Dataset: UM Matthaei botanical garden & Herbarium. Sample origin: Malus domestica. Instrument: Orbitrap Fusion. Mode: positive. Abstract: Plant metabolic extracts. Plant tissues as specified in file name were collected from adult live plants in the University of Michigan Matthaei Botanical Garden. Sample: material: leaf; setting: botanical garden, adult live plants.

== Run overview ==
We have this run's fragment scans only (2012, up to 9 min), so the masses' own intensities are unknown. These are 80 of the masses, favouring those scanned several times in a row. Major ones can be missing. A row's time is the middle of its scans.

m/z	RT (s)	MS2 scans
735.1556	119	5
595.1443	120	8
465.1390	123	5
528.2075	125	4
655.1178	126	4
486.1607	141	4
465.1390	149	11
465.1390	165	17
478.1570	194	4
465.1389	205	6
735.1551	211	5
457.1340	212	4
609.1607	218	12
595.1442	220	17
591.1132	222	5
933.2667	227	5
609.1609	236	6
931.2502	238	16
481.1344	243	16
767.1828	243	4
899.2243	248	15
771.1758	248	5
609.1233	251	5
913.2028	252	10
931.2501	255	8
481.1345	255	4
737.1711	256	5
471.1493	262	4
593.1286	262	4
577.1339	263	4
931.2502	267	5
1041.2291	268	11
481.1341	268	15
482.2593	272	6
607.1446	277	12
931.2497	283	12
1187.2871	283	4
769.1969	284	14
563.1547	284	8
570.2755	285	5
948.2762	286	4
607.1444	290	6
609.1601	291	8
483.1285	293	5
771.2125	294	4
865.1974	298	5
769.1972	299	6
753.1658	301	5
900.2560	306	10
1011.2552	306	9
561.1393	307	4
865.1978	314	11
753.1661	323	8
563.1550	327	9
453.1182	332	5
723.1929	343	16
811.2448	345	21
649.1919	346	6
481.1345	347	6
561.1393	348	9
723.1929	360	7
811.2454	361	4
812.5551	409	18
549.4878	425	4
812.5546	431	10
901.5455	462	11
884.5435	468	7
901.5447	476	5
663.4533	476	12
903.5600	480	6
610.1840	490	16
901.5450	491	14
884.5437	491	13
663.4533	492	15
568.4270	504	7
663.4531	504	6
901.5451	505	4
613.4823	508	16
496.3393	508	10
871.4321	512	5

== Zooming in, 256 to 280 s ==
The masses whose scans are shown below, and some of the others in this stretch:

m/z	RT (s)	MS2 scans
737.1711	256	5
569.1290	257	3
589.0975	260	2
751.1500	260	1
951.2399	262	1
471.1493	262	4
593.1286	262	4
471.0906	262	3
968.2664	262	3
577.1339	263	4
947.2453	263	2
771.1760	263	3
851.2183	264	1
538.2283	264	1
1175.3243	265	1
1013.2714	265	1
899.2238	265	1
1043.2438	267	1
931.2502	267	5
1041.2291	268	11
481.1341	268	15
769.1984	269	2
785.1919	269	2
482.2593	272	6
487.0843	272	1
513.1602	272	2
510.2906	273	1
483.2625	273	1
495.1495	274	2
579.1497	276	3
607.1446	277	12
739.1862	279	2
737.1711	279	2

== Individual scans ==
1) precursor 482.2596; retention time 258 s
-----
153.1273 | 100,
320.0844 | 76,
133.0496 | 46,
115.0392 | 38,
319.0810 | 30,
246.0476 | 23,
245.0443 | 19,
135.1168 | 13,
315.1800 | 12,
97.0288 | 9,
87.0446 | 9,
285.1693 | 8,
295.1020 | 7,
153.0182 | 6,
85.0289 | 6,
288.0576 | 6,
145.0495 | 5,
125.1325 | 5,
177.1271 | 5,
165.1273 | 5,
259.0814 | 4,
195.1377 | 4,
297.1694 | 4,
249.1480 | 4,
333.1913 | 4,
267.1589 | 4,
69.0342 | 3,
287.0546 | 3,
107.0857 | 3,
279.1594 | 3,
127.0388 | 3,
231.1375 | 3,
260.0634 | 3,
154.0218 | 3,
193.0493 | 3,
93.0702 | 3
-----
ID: Ion C21H40NO11+, likely [M+NH4]+ of C21H36O11; structure open.
Fragment ions: m/z 315.1800 C16H27O6+ loss of C5H13NO5; m/z 295.1020 C11H19O9+ loss of C10H21NO2; m/z 288.0576 C7H14NO11+ loss of C14H26; m/z 285.1693 C15H25O5+ loss of C6H15NO6; m/z 259.0814 C11H15O7+; m/z 245.0443 C13H9O5+; m/z 177.1271 C12H17O+; m/z 165.1273 C11H17O+; m/z 153.1273 C10H17O+; m/z 153.0182 C7H5O4+; m/z 145.0495 C6H9O4+; m/z 135.1168 C10H15+; m/z 133.0496 C5H9O4+; m/z 125.1325 C9H17+; m/z 115.0392 C5H7O3+; m/z 97.0288 C5H5O2+; m/z 87.0446 C4H7O2+; m/z 85.0289 C4H5O2+

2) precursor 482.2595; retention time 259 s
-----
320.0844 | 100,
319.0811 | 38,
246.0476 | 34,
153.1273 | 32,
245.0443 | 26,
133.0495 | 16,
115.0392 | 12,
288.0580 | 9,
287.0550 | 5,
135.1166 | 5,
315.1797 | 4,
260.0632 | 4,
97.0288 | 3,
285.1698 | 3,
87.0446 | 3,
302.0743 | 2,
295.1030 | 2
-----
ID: Ion C21H40NO11+, likely [M+NH4]+ of C21H36O11; structure open. Some main peaks are unassigned, so the spectrum may be mixed.

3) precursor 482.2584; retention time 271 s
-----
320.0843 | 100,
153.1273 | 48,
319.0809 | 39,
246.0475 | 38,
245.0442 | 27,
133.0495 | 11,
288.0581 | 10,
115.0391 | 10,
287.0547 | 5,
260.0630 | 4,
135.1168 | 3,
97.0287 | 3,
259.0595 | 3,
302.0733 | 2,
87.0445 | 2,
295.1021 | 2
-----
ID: Ion C21H40NO11+, likely [M+NH4]+ of C21H36O11; structure open. Some main peaks are unassigned, so the spectrum may be mixed.

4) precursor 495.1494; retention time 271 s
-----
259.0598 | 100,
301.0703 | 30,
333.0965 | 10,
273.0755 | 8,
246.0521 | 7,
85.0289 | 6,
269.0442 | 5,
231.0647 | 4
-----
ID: Composition C23H27O12+; not identified further.
Fragment ions: m/z 333.0965 C17H17O7+ loss of C6H10O5; m/z 301.0703 C16H13O6+ loss of C7H14O6; m/z 273.0755 C15H13O5+; m/z 269.0442 C15H9O5+; m/z 259.0598 C14H11O5+; m/z 85.0289 C4H5O2+

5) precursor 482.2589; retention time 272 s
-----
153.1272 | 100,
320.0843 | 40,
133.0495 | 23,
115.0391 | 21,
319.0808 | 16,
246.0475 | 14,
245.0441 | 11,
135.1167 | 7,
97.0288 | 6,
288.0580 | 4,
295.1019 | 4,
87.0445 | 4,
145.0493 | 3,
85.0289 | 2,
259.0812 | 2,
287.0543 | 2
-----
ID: Ion C21H40NO11+, likely [M+NH4]+ of C21H36O11; structure open.
Fragment ions: m/z 288.0580 C7H14NO11+ loss of C14H26; m/z 245.0441 C13H9O5+; m/z 153.1272 C10H17O+; m/z 135.1167 C10H15+; m/z 133.0495 C5H9O4+; m/z 115.0391 C5H7O3+; m/z 97.0288 C5H5O2+

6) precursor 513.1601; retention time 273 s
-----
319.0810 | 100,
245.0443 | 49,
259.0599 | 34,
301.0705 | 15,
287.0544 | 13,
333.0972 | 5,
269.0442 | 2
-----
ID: Ion C23H29O13+, likely [M+H]+ of C23H28O13; structure open.
Fragment ions: m/z 333.0972 C17H17O7+ loss of C6H12O6; m/z 319.0810 C16H15O7+ loss of C7H14O6; m/z 301.0705 C16H13O6+; m/z 287.0544 C15H11O6+; m/z 259.0599 C14H11O5+; m/z 245.0443 C13H9O5+

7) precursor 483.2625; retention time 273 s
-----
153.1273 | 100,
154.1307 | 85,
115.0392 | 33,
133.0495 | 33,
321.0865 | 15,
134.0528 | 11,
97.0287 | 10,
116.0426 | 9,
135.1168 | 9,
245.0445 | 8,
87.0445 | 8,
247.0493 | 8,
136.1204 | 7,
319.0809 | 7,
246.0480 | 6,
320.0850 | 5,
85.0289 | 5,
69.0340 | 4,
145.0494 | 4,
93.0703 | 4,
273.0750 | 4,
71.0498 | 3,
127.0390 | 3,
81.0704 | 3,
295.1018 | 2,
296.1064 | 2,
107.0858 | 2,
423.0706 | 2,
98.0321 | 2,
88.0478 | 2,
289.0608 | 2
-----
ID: Ion C21H40NO11+, likely [M+NH4]+ of C21H36O11; structure open. What was isolated is the M+1 isotope of that ion.

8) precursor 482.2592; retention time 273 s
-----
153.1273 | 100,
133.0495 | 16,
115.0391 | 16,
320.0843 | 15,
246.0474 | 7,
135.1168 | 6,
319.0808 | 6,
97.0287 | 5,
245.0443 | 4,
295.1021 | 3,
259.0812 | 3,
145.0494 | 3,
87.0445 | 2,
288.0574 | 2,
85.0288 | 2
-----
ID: Ion C21H40NO11+, likely [M+NH4]+ of C21H36O11; structure open.
Fragment ions: m/z 245.0443 C13H9O5+; m/z 153.1273 C10H17O+; m/z 135.1168 C10H15+; m/z 133.0495 C5H9O4+; m/z 115.0391 C5H7O3+; m/z 97.0287 C5H5O2+

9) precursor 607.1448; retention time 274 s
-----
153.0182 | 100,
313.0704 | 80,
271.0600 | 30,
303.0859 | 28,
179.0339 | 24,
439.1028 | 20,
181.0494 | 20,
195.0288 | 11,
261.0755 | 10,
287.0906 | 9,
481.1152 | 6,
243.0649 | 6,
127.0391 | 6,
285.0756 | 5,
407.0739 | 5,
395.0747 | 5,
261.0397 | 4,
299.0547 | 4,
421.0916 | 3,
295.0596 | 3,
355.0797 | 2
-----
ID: Ion C31H27O13+, likely [M+H]+ of C31H26O13; structure open. Class: Flavonoids.
Fragment ions: m/z 481.1152 C25H21O10+ loss of C6H6O3; m/z 439.1028 C23H19O9+ loss of C8H8O4; m/z 395.0747 C21H15O8+; m/z 313.0704 C17H13O6+; m/z 303.0859 C16H15O6+; m/z 287.0906 C16H15O5+; m/z 285.0756 C16H13O5+; m/z 271.0600 C15H11O5+; m/z 261.0755 C14H13O5+; m/z 243.0649 C14H11O4+; m/z 195.0288 C9H7O5+; m/z 181.0494 C9H9O4+; m/z 179.0339 C9H7O4+; m/z 153.0182 C7H5O4+; m/z 127.0391 C6H7O3+

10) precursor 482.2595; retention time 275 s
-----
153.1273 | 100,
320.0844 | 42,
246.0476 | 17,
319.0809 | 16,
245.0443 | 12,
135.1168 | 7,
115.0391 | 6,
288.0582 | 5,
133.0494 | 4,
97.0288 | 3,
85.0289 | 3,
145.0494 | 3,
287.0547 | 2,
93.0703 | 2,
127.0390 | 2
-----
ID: Ion C21H40NO11+, likely [M+NH4]+ of C21H36O11; structure open.
Fragment ions: m/z 245.0443 C13H9O5+; m/z 153.1273 C10H17O+; m/z 135.1168 C10H15+; m/z 133.0494 C5H9O4+; m/z 115.0391 C5H7O3+

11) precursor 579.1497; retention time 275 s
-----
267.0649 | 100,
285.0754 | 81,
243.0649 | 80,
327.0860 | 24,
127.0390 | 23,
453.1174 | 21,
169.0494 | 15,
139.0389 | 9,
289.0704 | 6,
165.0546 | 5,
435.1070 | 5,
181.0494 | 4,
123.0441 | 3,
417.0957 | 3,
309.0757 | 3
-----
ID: Ion C30H27O12+, likely [M+H]+ of C30H26O12; structure open.
Fragment ions: m/z 453.1174 C24H21O9+ loss of C6H6O3; m/z 435.1070 C24H19O8+ loss of C6H8O4; m/z 327.0860 C18H15O6+; m/z 289.0704 C15H13O6+; m/z 285.0754 C16H13O5+; m/z 267.0649 C16H11O4+; m/z 243.0649 C14H11O4+; m/z 169.0494 C8H9O4+; m/z 165.0546 C9H9O3+; m/z 139.0389 C7H7O3+; m/z 127.0390 C6H7O3+

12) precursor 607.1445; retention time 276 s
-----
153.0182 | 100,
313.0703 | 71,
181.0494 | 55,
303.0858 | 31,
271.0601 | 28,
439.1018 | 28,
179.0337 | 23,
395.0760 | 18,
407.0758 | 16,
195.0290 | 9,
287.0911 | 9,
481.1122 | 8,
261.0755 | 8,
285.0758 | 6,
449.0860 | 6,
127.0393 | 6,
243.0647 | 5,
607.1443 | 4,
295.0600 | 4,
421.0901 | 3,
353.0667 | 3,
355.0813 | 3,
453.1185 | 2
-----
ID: Ion C31H27O13+, likely [M+H]+ of C31H26O13; structure open. Class: Flavonoids.
Fragment ions: m/z 607.1443 C31H27O13+ (precursor); m/z 481.1122 C25H21O10+ loss of C6H6O3; m/z 449.0860 C24H17O9+ loss of C7H10O4; m/z 439.1018 C23H19O9+ loss of C8H8O4; m/z 407.0758 C22H15O8+; m/z 395.0760 C21H15O8+; m/z 313.0703 C17H13O6+; m/z 303.0858 C16H15O6+; m/z 287.0911 C16H15O5+; m/z 285.0758 C16H13O5+; m/z 271.0601 C15H11O5+; m/z 261.0755 C14H13O5+; m/z 243.0647 C14H11O4+; m/z 195.0290 C9H7O5+; m/z 181.0494 C9H9O4+; m/z 179.0337 C9H7O4+; m/z 153.0182 C7H5O4+; m/z 127.0393 C6H7O3+

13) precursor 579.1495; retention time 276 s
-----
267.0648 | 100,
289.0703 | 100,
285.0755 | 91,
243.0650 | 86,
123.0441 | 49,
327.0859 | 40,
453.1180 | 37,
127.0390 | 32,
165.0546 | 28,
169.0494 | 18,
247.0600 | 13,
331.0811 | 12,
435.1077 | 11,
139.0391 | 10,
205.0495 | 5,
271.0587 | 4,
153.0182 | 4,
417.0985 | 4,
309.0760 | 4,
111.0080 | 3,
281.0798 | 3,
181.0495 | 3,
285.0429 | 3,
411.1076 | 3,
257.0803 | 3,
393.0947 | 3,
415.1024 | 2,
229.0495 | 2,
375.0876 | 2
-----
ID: Ion C30H27O12+, likely [M+H]+ of C30H26O12; structure open.
Fragment ions: m/z 453.1180 C24H21O9+ loss of C6H6O3; m/z 435.1077 C24H19O8+ loss of C6H8O4; m/z 331.0811 C17H15O7+; m/z 327.0859 C18H15O6+; m/z 289.0703 C15H13O6+; m/z 285.0755 C16H13O5+; m/z 267.0648 C16H11O4+; m/z 247.0600 C13H11O5+; m/z 243.0650 C14H11O4+; m/z 205.0495 C11H9O4+; m/z 169.0494 C8H9O4+; m/z 165.0546 C9H9O3+; m/z 153.0182 C7H5O4+; m/z 139.0391 C7H7O3+; m/z 127.0390 C6H7O3+; m/z 123.0441 C7H7O2+

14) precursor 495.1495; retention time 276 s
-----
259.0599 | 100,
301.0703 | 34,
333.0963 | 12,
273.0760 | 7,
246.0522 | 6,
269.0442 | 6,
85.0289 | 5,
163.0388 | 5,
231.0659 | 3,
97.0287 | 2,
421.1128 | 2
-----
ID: Composition C23H27O12+; not identified further.
Fragment ions: m/z 333.0963 C17H17O7+ loss of C6H10O5; m/z 301.0703 C16H13O6+ loss of C7H14O6; m/z 273.0760 C15H13O5+; m/z 269.0442 C15H9O5+; m/z 259.0599 C14H11O5+; m/z 163.0388 C9H7O3+; m/z 85.0289 C4H5O2+

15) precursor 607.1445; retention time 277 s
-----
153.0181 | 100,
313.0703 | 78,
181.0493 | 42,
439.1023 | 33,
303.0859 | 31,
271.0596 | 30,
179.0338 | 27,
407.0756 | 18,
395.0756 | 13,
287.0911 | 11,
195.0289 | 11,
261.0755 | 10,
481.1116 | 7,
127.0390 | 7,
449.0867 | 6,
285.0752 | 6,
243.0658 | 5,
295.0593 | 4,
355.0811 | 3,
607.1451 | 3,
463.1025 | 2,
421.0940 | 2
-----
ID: Ion C31H27O13+, likely [M+H]+ of C31H26O13; structure open. Class: Flavonoids.
Fragment ions: m/z 607.1451 C31H27O13+ (precursor); m/z 481.1116 C25H21O10+ loss of C6H6O3; m/z 449.0867 C24H17O9+ loss of C7H10O4; m/z 439.1023 C23H19O9+ loss of C8H8O4; m/z 407.0756 C22H15O8+; m/z 395.0756 C21H15O8+; m/z 313.0703 C17H13O6+; m/z 303.0859 C16H15O6+; m/z 295.0593 C17H11O5+; m/z 287.0911 C16H15O5+; m/z 285.0752 C16H13O5+; m/z 271.0596 C15H11O5+; m/z 261.0755 C14H13O5+; m/z 243.0658 C14H11O4+; m/z 195.0289 C9H7O5+; m/z 181.0493 C9H9O4+; m/z 179.0338 C9H7O4+; m/z 153.0181 C7H5O4+; m/z 127.0390 C6H7O3+

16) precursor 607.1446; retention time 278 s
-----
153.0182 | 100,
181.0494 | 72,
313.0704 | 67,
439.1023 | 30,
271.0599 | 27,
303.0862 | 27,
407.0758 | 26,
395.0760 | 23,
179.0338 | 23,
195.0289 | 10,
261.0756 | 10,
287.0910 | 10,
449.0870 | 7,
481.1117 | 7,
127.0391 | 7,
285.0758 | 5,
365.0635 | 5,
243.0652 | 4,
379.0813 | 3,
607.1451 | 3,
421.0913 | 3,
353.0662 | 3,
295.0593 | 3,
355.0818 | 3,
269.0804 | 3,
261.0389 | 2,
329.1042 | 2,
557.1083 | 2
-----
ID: Ion C31H27O13+, likely [M+H]+ of C31H26O13; structure open. Class: Flavonoids.
Fragment ions: m/z 607.1451 C31H27O13+ (precursor); m/z 481.1117 C25H21O10+ loss of C6H6O3; m/z 449.0870 C24H17O9+ loss of C7H10O4; m/z 439.1023 C23H19O9+ loss of C8H8O4; m/z 407.0758 C22H15O8+; m/z 395.0760 C21H15O8+; m/z 313.0704 C17H13O6+; m/z 303.0862 C16H15O6+; m/z 287.0910 C16H15O5+; m/z 285.0758 C16H13O5+; m/z 271.0599 C15H11O5+; m/z 261.0756 C14H13O5+; m/z 243.0652 C14H11O4+; m/z 195.0289 C9H7O5+; m/z 181.0494 C9H9O4+; m/z 179.0338 C9H7O4+; m/z 153.0182 C7H5O4+; m/z 127.0391 C6H7O3+

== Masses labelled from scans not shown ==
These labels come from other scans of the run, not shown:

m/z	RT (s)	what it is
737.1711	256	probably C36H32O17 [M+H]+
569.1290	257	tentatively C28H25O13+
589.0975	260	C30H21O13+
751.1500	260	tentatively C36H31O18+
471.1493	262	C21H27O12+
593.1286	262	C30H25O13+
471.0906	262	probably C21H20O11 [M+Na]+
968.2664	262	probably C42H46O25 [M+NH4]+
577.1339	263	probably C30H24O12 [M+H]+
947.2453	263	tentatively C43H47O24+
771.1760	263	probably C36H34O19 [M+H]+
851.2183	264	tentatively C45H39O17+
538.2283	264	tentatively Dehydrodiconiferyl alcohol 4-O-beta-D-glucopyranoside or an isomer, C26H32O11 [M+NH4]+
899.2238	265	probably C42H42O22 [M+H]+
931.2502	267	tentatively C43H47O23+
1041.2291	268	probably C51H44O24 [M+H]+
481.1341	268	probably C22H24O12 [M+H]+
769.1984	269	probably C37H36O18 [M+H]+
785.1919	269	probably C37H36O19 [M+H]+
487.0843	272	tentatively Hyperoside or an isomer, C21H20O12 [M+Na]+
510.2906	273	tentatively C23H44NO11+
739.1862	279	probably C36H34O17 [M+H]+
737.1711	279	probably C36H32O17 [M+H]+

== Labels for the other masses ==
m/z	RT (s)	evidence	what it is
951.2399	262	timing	probably [M+H]+ of the molecule that gives 968.2664 (C42H46O25)
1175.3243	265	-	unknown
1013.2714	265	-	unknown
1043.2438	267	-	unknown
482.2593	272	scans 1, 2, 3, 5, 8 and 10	probably C21H36O11 [M+NH4]+
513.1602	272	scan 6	probably C23H28O13 [M+H]+
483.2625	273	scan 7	perhaps an isotope peak of C21H40NO11+
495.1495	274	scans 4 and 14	C23H27O12+
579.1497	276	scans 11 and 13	probably C30H26O12 [M+H]+
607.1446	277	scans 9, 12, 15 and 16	probably C31H26O13 [M+H]+

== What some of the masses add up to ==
- At 262 s, 2 masses probably come from one molecule, C42H46O25: 968.2664 [M+NH4]+ and 951.2399 [M+H]+.